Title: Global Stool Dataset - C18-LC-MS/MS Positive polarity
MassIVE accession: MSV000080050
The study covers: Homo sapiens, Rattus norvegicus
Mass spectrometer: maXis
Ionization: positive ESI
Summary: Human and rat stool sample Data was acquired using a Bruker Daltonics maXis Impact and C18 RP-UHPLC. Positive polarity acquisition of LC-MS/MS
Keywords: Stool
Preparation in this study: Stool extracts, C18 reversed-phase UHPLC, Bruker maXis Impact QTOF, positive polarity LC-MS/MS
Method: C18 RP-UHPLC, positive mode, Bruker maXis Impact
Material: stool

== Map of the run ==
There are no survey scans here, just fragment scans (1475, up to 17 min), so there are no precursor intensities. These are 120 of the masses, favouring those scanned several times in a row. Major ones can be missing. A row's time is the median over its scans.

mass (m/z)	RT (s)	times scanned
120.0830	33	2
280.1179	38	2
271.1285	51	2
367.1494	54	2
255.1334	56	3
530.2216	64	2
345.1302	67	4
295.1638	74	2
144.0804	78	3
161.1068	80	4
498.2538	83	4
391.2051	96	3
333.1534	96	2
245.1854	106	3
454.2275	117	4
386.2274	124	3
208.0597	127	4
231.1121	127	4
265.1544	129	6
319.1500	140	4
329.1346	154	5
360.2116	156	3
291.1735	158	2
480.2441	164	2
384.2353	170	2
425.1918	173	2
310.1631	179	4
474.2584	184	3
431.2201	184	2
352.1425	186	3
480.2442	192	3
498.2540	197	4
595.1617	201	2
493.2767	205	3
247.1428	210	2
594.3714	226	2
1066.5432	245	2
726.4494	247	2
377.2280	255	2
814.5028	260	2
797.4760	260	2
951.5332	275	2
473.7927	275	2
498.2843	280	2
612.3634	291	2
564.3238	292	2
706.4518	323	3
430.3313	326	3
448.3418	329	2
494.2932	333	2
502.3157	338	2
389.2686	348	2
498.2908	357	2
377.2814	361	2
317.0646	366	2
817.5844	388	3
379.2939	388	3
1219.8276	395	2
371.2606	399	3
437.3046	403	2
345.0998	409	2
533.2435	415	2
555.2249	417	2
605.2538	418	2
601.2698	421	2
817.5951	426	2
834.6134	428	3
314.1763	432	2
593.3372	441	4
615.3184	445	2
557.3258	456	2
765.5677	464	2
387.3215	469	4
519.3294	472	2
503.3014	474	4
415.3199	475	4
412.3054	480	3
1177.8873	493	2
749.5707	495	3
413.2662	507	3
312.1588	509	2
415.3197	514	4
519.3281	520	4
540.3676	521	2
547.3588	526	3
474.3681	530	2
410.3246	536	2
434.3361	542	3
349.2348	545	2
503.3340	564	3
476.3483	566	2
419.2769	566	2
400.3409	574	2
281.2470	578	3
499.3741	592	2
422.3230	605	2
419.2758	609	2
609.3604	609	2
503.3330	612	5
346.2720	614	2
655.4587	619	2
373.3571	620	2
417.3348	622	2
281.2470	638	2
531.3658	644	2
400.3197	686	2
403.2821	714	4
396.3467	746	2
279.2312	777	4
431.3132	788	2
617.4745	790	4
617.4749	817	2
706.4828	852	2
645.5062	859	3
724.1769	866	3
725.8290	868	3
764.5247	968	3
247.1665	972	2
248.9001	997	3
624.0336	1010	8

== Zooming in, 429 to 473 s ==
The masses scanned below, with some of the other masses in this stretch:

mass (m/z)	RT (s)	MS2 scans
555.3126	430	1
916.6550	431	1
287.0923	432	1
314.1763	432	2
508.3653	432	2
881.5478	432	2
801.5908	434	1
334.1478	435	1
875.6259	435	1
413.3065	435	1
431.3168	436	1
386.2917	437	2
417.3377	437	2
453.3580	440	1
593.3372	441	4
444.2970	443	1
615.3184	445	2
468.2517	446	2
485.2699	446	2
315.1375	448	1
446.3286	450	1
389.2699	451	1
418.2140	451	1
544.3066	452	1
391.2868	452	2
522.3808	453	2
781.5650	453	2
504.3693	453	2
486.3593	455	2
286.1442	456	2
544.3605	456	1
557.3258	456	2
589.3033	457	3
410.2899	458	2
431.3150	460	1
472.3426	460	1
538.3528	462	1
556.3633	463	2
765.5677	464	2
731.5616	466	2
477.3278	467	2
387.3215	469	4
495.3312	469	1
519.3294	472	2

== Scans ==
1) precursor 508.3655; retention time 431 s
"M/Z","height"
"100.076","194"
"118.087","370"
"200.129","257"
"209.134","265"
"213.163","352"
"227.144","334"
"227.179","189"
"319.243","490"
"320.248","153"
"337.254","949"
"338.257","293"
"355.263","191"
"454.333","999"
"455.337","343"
The ion is C29H50NO6+. Estimated probability 1.00.
Annotated peaks:
  100.076 C5H10NO+
  118.087 C5H12NO2+
  200.129 C10H18NO3+
  209.134 C16H17+
  213.163 C16H21+
  227.144 C16H19O+
  227.179 C17H23+
  454.333 C29H44NO3+

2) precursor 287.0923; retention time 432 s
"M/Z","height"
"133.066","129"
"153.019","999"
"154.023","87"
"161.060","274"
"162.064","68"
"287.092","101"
C16H14O5, seen as [M+H]+. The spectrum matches isosakuranetin, COc1ccc(C2CC(=O)c3c(O)cc(O)cc3O2)cc1 (MSI level 2).
Annotated peaks:
  133.066 C9H9O+
  153.019 C7H5O4+
  161.060 C10H9O2+
  287.092 C16H15O5+ precursor

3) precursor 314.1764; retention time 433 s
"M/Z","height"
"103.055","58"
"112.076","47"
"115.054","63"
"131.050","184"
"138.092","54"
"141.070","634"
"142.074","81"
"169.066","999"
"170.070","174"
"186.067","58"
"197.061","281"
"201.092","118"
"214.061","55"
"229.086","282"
The ion is C19H24NO3+. Estimated probability 1.00.
Annotated peaks:
  103.055 C8H7+
  112.076 C6H10NO+
  115.054 C9H7+
  131.050 C9H7O+
  138.092 C8H12NO+
  141.070 C11H9+
  169.066 C12H9O+
  197.061 C13H9O2+
  201.092 C13H13O2+
  229.086 C14H13O3+

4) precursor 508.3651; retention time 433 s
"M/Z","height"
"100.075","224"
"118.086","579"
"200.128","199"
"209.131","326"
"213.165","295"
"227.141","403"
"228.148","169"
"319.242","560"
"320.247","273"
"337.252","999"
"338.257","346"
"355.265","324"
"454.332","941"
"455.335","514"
Tentative: Val-CA (C29H49NO6, [M+H]+), CC(C)C(NC(=O)CCC(C)C1CCC2C3C(O)CC4CC(O)CCC4(C)C3CC(O)C12C)C(=O)O, or a close isomer.
Annotated peaks:
  118.086 C5H12NO2+
  200.128 C10H18NO3+
  209.131 C16H17+
  213.165 C16H21+
  227.141 C16H19O+
  454.332 C29H44NO3+
  455.335 C26H47O6+

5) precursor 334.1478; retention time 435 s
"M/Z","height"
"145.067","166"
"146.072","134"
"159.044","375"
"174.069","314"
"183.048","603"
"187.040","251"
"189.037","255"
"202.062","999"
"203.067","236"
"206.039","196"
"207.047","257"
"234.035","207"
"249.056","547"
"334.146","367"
Ion C18H24NO3S+, likely [M+H]+ of C18H23NO3S; structure open. Estimated probability 0.88.
Structure candidates for C18H23NO3S [M+H]+, most likely first:
  COc1cc(C=CC=CC(=O)N2CCCCC2)cc(SC)c1O (in silico): 12%
  COc1c(O)cc(C=CC=CC(=O)N2CCCCC2)cc1SC (in silico): 3%
  none of these: 85%
Annotated peaks:
  145.067 C7H13OS+
  159.044 C10H7O2+
  183.048 C9H11O2S+
  189.037 C11H9OS+
  207.047 C11H11O2S+
  249.056 C13H13O3S+
  334.146 C18H24NO3S+ precursor

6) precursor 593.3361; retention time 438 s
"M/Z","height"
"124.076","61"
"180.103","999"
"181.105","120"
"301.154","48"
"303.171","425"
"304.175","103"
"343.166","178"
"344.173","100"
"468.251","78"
Tentatively Urobilinogen, CCC1=C(C)C(Cc2[nH]c(Cc3[nH]c(CC4NC(=O)C(C)=C4CC)c(C)c3CCC(=O)O)c(CCC(=O)O)c2C)NC1=O (C33H44N4O6, [M+H]+). Estimated probability 0.65.
Structure candidates for C33H44N4O6 [M+H]+, most likely first:
  Urobilinogen, CCC1=C(C)C(Cc2[nH]c(Cc3[nH]c(CC4NC(=O)C(C)=C4CC)c(C)c3CCC(=O)O)c(CCC(=O)O)c2C)NC1=O: 65%
  CCC1=C(C)C(Cc2[nH]c(Cc3[nH]c(CC4NC(=O)C(CC)=C4C)c(C)c3CCC(=O)O)c(CCC(=O)O)c2C)NC1=O: 6%
  none of these: 29%
Annotated peaks:
  124.076 C7H10NO+
  180.103 C10H14NO2+
  301.154 C17H21N2O3+
  344.173 C22H22N3O+

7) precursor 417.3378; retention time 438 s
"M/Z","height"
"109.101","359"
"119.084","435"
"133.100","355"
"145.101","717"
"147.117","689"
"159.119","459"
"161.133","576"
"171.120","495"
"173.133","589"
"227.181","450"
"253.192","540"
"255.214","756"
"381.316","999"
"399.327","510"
[M+H-2H2O]+ of C27H48O5; a weak lead is Latimerol, CC(CCCC(CO)CO)C1CCC2C3C(O)CC4CC(O)CCC4(C)C3CC(O)C12C or something close to it. Estimated probability 0.57.
Annotated peaks:
  109.101 C8H13+
  119.084 C9H11+
  133.100 C10H13+
  145.101 C11H13+
  147.117 C11H15+
  161.133 C12H17+
  173.133 C13H17+
  227.181 C17H23+
  381.316 C27H41O+
  399.327 C27H43O2+

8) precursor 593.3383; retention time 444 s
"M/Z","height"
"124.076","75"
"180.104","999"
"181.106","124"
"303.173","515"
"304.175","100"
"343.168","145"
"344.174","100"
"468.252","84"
The ion is C33H45N4O6+. Much of the strong signal is not assigned to this ion.

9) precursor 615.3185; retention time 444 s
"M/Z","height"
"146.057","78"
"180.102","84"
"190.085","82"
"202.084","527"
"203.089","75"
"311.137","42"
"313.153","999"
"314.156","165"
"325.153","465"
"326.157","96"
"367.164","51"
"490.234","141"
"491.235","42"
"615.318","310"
Comes out with scan 6, and the two masses fit one molecule, C33H44N4O6, as [M+H]+ there and [M+Na]+ here. Likely Urobilinogen, CCC1=C(C)C(Cc2[nH]c(Cc3[nH]c(CC4NC(=O)C(C)=C4CC)c(C)c3CCC(=O)O)c(CCC(=O)O)c2C)NC1=O (C33H44N4O6, [M+Na]+). Estimated probability 0.71.
Structure candidates for C33H44N4O6 [M+Na]+, most likely first:
  Urobilinogen, CCC1=C(C)C(Cc2[nH]c(Cc3[nH]c(CC4NC(=O)C(C)=C4CC)c(C)c3CCC(=O)O)c(CCC(=O)O)c2C)NC1=O: 71%
  CCC1=C(C)C(Cc2[nH]c(Cc3[nH]c(CC4NC(=O)C(CC)=C4C)c(C)c3CCC(=O)O)c(CCC(=O)O)c2C)NC1=O: 8%
  none of these: 21%
Annotated peaks:
  180.102 C10H14NO2+
  615.318 C33H44N4NaO6+ precursor

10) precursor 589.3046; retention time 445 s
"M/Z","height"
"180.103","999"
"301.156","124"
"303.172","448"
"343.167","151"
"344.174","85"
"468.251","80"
Ion C33H41N4O6+, likely [M+H]+ of C33H40N4O6; structure open. Estimated probability 0.99.
Structure candidates for C33H40N4O6 [M+H]+, most likely first:
  C=CC1=C(C)C(Cc2[nH]c(Cc3[nH]c(CC4NC(=O)C(C)=C4C=C)c(C)c3CCC(=O)O)c(CCC(=O)O)c2C)NC1=O: 40%
  C=CC1=C(C)C(Cc2[nH]c(Cc3[nH]c(CC4NC(=O)C(C=C)=C4C)c(C)c3CCC(=O)O)c(CCC(=O)O)c2C)NC1=O (in silico): 3%
  none of these: 57%
Annotated peaks:
  180.103 C10H14NO2+
  344.174 C22H22N3O+

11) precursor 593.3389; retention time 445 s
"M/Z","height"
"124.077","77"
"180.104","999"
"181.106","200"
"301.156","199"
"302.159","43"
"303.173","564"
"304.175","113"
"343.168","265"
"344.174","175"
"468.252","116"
Appears at about the same time as scan 9, and the two masses fit one molecule, C33H44N4O6, as [M+Na]+ there and [M+H]+ here. The ion is then C33H45N4O6+.
Annotated peaks:
  124.077 C7H10NO+
  344.174 C22H22N3O+

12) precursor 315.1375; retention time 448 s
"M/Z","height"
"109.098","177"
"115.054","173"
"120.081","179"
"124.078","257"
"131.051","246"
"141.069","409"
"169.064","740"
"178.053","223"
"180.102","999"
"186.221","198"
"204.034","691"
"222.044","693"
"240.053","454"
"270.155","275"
Formula: undetermined. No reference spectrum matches.

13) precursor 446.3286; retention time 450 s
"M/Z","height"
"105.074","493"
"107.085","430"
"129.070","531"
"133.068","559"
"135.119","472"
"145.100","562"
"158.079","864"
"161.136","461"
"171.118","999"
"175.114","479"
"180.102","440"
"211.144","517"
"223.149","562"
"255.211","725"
Ion formula probably C27H44NO4+. Estimated probability 0.54.
Structure candidates for C27H40O4 [M+NH4]+, most likely first:
  Neoruscogenin, C=C1CCC2(OC1)OC1CC3C4CC=C5CC(O)CC(O)C5(C)C4CCC3(C)C1C2C: 15%
  none of these: 85%
Annotated peaks:
  107.085 C8H11+
  129.070 C10H9+
  145.100 C11H13+
  158.079 C7H12NO3+
  171.118 C13H15+
  180.102 C10H14NO2+
  223.149 C17H19+
  255.211 C19H27+

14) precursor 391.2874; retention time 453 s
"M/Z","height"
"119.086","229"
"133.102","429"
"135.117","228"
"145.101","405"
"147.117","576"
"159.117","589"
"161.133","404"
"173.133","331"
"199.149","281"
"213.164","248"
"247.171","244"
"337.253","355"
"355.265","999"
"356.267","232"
The ion is C24H39O4+. A better scan would help confirm this. Estimated probability 0.98.
Annotated peaks:
  119.086 C9H11+
  133.102 C10H13+
  135.117 C10H15+
  145.101 C11H13+
  147.117 C11H15+
  159.117 C12H15+
  161.133 C12H17+
  173.133 C13H17+
  199.149 C15H19+
  213.164 C16H21+
  247.171 C16H23O2+
  337.253 C24H33O+
  355.265 C24H35O2+

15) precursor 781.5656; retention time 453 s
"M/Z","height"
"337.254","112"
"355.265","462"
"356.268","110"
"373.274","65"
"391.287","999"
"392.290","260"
The ion is C48H77O8+. Estimated probability 0.99.
Annotated peaks:
  337.254 C24H33O+
  355.265 C24H35O2+
  373.274 C24H37O3+
  391.287 C24H39O4+

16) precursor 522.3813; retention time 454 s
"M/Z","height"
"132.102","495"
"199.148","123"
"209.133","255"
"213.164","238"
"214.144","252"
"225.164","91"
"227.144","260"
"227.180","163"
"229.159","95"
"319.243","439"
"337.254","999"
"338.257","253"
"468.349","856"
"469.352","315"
The ion is C30H52NO6+. Estimated probability 0.99. Class: Steroids and steroid derivatives.
Annotated peaks:
  132.102 C6H14NO2+
  199.148 C15H19+
  209.133 C16H17+
  213.164 C16H21+
  214.144 C11H20NO3+
  225.164 C17H21+
  227.144 C16H19O+
  227.180 C17H23+
  229.159 C16H21O+
  468.349 C30H46NO3+

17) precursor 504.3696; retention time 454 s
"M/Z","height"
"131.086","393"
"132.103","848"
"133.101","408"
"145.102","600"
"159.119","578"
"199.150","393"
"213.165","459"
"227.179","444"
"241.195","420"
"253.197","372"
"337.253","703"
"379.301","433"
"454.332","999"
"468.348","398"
The ion is C30H50NO5+. Estimated probability 0.98. Class: Steroids and steroid derivatives.
Annotated peaks:
  131.086 C10H11+
  132.103 C6H14NO2+
  133.101 C10H13+
  145.102 C11H13+
  199.150 C15H19+
  213.165 C16H21+
  227.179 C17H23+
  241.195 C18H25+
  253.197 C19H25+
  379.301 C27H39O+
  454.332 C29H44NO3+
  468.348 C30H46NO3+

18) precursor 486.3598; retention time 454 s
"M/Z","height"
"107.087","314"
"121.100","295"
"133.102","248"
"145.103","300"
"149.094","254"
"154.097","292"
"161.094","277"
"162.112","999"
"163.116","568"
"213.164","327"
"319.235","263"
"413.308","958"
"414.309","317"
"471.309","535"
The ion is C30H48NO4+. This ion alone may not settle the call. Estimated probability 0.93.
Annotated peaks:
  107.087 C8H11+
  121.100 C9H13+
  133.102 C10H13+
  145.103 C11H13+
  149.094 C10H13O+
  161.094 C11H13O+
  162.112 C7H16NO3+
  213.164 C16H21+

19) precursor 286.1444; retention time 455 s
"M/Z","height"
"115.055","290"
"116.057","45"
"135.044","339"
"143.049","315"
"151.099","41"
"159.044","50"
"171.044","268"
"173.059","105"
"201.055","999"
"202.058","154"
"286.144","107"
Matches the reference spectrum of Piperine. Formula C17H19NO3, ion [M+H]+, structure O=C(C=CC=Cc1ccc2c(c1)OCO2)N1CCCCC1.
Annotated peaks:
  115.055 C9H7+
  135.044 C8H7O2+
  143.049 C10H7O+
  159.044 C10H7O2+
  171.044 C11H7O2+
  173.059 C11H9O2+ (*C=CC=Cc1ccc2c(c1)OCO2)
  201.055 C12H9O3+ (*C(=O)C=CC=Cc1ccc2c(c1)OCO2)
  286.144 C17H20NO3+ precursor

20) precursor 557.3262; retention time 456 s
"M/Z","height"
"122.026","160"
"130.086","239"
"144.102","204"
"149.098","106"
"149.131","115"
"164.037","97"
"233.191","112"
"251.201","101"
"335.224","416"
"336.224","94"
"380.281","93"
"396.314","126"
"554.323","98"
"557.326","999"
Formula: undetermined. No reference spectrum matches.

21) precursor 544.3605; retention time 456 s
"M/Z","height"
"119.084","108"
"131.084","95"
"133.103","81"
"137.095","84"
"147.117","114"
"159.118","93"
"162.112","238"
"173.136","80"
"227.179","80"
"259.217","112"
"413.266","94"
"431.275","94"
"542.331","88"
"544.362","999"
[M+Na]+ of C30H51NO6; a weak lead is Leucocholic acid, CC(C)CC(NC(=O)CCC(C)C1CCC2C3C(O)CC4CC(O)CCC4(C)C3CC(O)C12C)C(=O)O or something close to it. Estimated probability 0.67. Class: Steroids and steroid derivatives. A better scan would help confirm this.
Structure candidates for C30H51NO6 [M+Na]+, most likely first:
  Leucocholic acid, CC(C)CC(NC(=O)CCC(C)C1CCC2C3C(O)CC4CC(O)CCC4(C)C3CC(O)C12C)C(=O)O: 21%
  Ile-CA, CCC(C)C(NC(=O)CCC(C)C1CCC2C3C(O)CC4CC(O)CCC4(C)C3CC(O)C12C)C(=O)O: 5%
  CC(CCC(=O)NCCCCCC(=O)O)C1CCC2C3C(O)CC4CC(O)CCC4(C)C3CC(O)C12C: 3%
  CCC(C)C(NC(=O)CCC(C)C1CCC2C3CC(O)C4CC(O)CCC4(C)C3CC(O)C12C)C(=O)O: 3%
  none of these: 68%
Annotated peaks:
  147.117 C11H15+
  159.118 C12H15+
  162.112 C7H16NO3+
  413.266 C24H38NaO4+
  544.362 C30H51NNaO6+ precursor

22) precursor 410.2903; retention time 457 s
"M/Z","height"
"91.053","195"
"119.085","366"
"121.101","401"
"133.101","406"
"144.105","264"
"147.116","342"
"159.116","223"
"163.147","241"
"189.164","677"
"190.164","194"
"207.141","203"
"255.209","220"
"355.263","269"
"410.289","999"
Ion formula probably C23H40NO5+. A better scan would help confirm this. Estimated probability 0.73.
Annotated peaks:
  91.053 C7H7+
  119.085 C9H11+
  121.101 C9H13+
  133.101 C10H13+
  147.116 C11H15+
  159.116 C12H15+
  163.147 C12H19+
  189.164 C14H21+
  410.289 C23H40NO5+ precursor

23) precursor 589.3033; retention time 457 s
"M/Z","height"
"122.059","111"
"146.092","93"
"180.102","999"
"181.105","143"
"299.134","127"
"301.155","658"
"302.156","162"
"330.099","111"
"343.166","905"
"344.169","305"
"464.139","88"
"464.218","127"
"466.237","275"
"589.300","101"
Ion C33H41N4O6+, likely [M+H]+ of C33H40N4O6; structure open. Estimated probability 0.89.
Structure candidates for C33H40N4O6 [M+H]+, most likely first:
  C=CC1=C(C)C(Cc2[nH]c(Cc3[nH]c(CC4NC(=O)C(C)=C4C=C)c(C)c3CCC(=O)O)c(CCC(=O)O)c2C)NC1=O: 21%
  none of these: 79%
Annotated peaks:
  122.059 C7H8NO+
  146.092 C5H12N3O2+
  180.102 C10H14NO2+
  299.134 C12H19N4O5+
  330.099 C17H16NO6+
  589.300 C33H41N4O6+ precursor

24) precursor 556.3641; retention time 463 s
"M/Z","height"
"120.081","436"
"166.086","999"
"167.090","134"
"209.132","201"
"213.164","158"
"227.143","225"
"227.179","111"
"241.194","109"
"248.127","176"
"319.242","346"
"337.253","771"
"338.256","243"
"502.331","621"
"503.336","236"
C33H49NO6, seen as [M+H]+. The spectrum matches Phe-CA, CC(CCC(=O)NC(Cc1ccccc1)C(=O)O)C1CCC2C3C(O)CC4CC(O)CCC4(C)C3CC(O)C12C (MSI level 2).
Annotated peaks:
  120.081 C8H10N+ phenylalanine immonium
  166.086 C9H12NO2+ (*NC(Cc1ccccc1)C(=O)O)
  209.132 C16H17+
  213.164 C16H21+
  227.143 C16H19O+
  227.179 C17H23+
  241.194 C18H25+
  248.127 C14H18NO3+ (*C(C)CCC(=O)NC(Cc1ccccc1)C(=O)O)
  319.242 C24H31+
  337.253 C24H33O+
  502.331 C33H44NO3+

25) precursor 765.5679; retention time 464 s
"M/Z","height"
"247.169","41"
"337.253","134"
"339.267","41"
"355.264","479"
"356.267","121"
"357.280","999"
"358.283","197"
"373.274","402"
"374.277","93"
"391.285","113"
Ion formula probably C48H77O7+. Estimated probability 0.76.
Annotated peaks:
  247.169 C16H23O2+
  337.253 C24H33O+
  339.267 C24H35O+
  355.264 C24H35O2+
  357.280 C24H37O2+
  373.274 C24H37O3+
  391.285 C24H39O4+

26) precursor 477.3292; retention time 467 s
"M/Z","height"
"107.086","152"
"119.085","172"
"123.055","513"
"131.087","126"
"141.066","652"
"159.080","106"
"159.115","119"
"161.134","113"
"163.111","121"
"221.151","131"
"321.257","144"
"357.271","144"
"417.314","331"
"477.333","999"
Ion formula probably C27H45N2O5+. A better scan would help confirm this. Estimated probability 0.74.
Annotated peaks:
  107.086 C8H11+
  119.085 C9H11+
  123.055 C6H7N2O+
  131.087 C10H11+
  141.066 C6H9N2O2+
  159.080 C11H11O+
  159.115 C12H15+
  161.134 C12H17+
  163.111 C11H15O+
  321.257 C24H33+
  357.271 C19H37N2O4+
  417.314 C25H41N2O3+
  477.333 C27H45N2O5+ precursor

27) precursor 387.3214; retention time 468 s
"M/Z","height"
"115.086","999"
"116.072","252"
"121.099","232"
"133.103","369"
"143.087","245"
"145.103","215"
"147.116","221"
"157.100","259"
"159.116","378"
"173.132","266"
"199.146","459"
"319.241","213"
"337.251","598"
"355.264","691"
Ion formula probably C26H43O2+. A better scan would help confirm this. Estimated probability 0.70.
Structure candidates, most likely first:
  CC(O)C(O)CCC(C)C1CCC2C3C(O)CC4CC(O)CCC4(C)C3CCC12C as [M+H-2H2O]+ (in silico): 4%
  CC(=O)C(C)CC(C)C1CCC2C3C(O)CC4CC(O)CCC4(C)C3CCC12C as [M+H-H2O]+: 3%
  CC(CCC(O)CCO)C1CCC2C3C(O)CC4CC(O)CCC4(C)C3CCC12C as [M+H-2H2O]+ (in silico): 3%
  none of these: 90%
Annotated peaks:
  133.103 C10H13+
  143.087 C11H11+
  145.103 C11H13+
  147.116 C11H15+
  157.100 C12H13+
  159.116 C12H15+
  173.132 C13H17+
  199.146 C15H19+

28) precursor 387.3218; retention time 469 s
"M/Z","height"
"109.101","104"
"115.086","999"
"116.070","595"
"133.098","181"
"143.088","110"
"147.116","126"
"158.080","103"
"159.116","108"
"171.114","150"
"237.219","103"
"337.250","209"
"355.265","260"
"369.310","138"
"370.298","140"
Ion formula probably C21H43N2O4+. Estimated probability 0.55.
Annotated peaks:
  109.101 C8H13+
  115.086 C5H11N2O+
  116.070 C5H10NO2+
  133.098 C5H13N2O2+
  147.116 C11H15+
  158.080 C7H12NO3+
  159.116 C12H15+
  171.114 C8H15N2O2+
  237.219 C16H29O+
  369.310 C21H41N2O3+
  370.298 C21H40NO4+

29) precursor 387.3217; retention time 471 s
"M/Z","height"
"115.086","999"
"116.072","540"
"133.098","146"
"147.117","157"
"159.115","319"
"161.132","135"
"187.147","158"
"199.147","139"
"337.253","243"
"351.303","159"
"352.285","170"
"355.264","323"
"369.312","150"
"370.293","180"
Ion formula probably C21H43N2O4+. Estimated probability 0.65.
Structure candidates for C21H42N2O4 [M+H]+, most likely first:
  3-hydroxyhexadecanoyl ornithine, CCCCCCCCCCCCCC(O)CC(=O)NC(CCCN)C(=O)O: 15%
  none of these: 85%
Annotated peaks:
  115.086 C5H11N2O+
  116.072 C5H10NO2+
  133.098 C5H13N2O2+
  147.117 C11H15+
  159.115 C12H15+
  161.132 C12H17+
  187.147 C14H19+
  199.147 C15H19+
  351.303 C21H39N2O2+
  352.285 C21H38NO3+
  369.312 C21H41N2O3+
  370.293 C21H40NO4+

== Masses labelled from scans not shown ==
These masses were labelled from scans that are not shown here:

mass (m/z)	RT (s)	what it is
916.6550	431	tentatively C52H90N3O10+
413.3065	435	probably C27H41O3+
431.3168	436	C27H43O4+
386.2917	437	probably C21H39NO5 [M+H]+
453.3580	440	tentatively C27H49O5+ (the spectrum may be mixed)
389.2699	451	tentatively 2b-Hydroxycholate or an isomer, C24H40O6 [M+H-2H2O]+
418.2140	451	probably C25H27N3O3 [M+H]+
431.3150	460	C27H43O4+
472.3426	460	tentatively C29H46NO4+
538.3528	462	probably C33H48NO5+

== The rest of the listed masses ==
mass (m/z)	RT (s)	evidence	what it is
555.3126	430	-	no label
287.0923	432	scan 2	putatively isosakuranetin, C16H14O5 [M+H]+
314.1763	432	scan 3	C19H24NO3+
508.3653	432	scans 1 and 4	tentatively Val-CA or an isomer, C29H49NO6 [M+H]+
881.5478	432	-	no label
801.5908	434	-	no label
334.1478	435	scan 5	probably C18H23NO3S [M+H]+
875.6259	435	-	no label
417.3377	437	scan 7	tentatively Latimerol or an isomer, C27H48O5 [M+H-2H2O]+
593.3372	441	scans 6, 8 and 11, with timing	probably [M+H]+ of the molecule that gives 615.3184 (likely Urobilinogen)
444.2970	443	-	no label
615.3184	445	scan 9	likely Urobilinogen, C33H44N4O6 [M+Na]+
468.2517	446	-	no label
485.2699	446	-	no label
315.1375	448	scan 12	no label
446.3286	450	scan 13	tentatively C27H44NO4+
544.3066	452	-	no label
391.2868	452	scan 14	probably C24H39O4+
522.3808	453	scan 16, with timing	probably [M+H]+ of the molecule that gives 544.3605 (tentatively Leucocholic acid or an isomer)
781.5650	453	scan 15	C48H77O8+
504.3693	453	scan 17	C30H50NO5+
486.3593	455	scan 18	probably C30H48NO4+
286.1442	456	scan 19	putatively Piperine, C17H19NO3 [M+H]+
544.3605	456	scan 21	tentatively Leucocholic acid or an isomer, C30H51NO6 [M+Na]+
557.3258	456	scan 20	no label
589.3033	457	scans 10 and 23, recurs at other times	probably C33H40N4O6 [M+H]+ (perhaps background, or a peak's tail)
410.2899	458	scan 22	tentatively C23H40NO5+
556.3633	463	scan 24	putatively Phe-CA, C33H49NO6 [M+H]+
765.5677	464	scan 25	tentatively C48H77O7+
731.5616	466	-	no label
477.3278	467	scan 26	tentatively C27H45N2O5+
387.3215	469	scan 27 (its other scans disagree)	tentatively C26H43O2+
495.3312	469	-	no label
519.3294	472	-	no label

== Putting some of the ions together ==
- At 445 s, 2 masses probably come from one molecule, likely Urobilinogen (C33H44N4O6): 615.3184 [M+Na]+ and 593.3372 [M+H]+.
- At 456 s, 2 masses probably come from one molecule, tentatively Leucocholic acid or an isomer (C30H51NO6): 544.3605 [M+Na]+ and 522.3808 [M+H]+.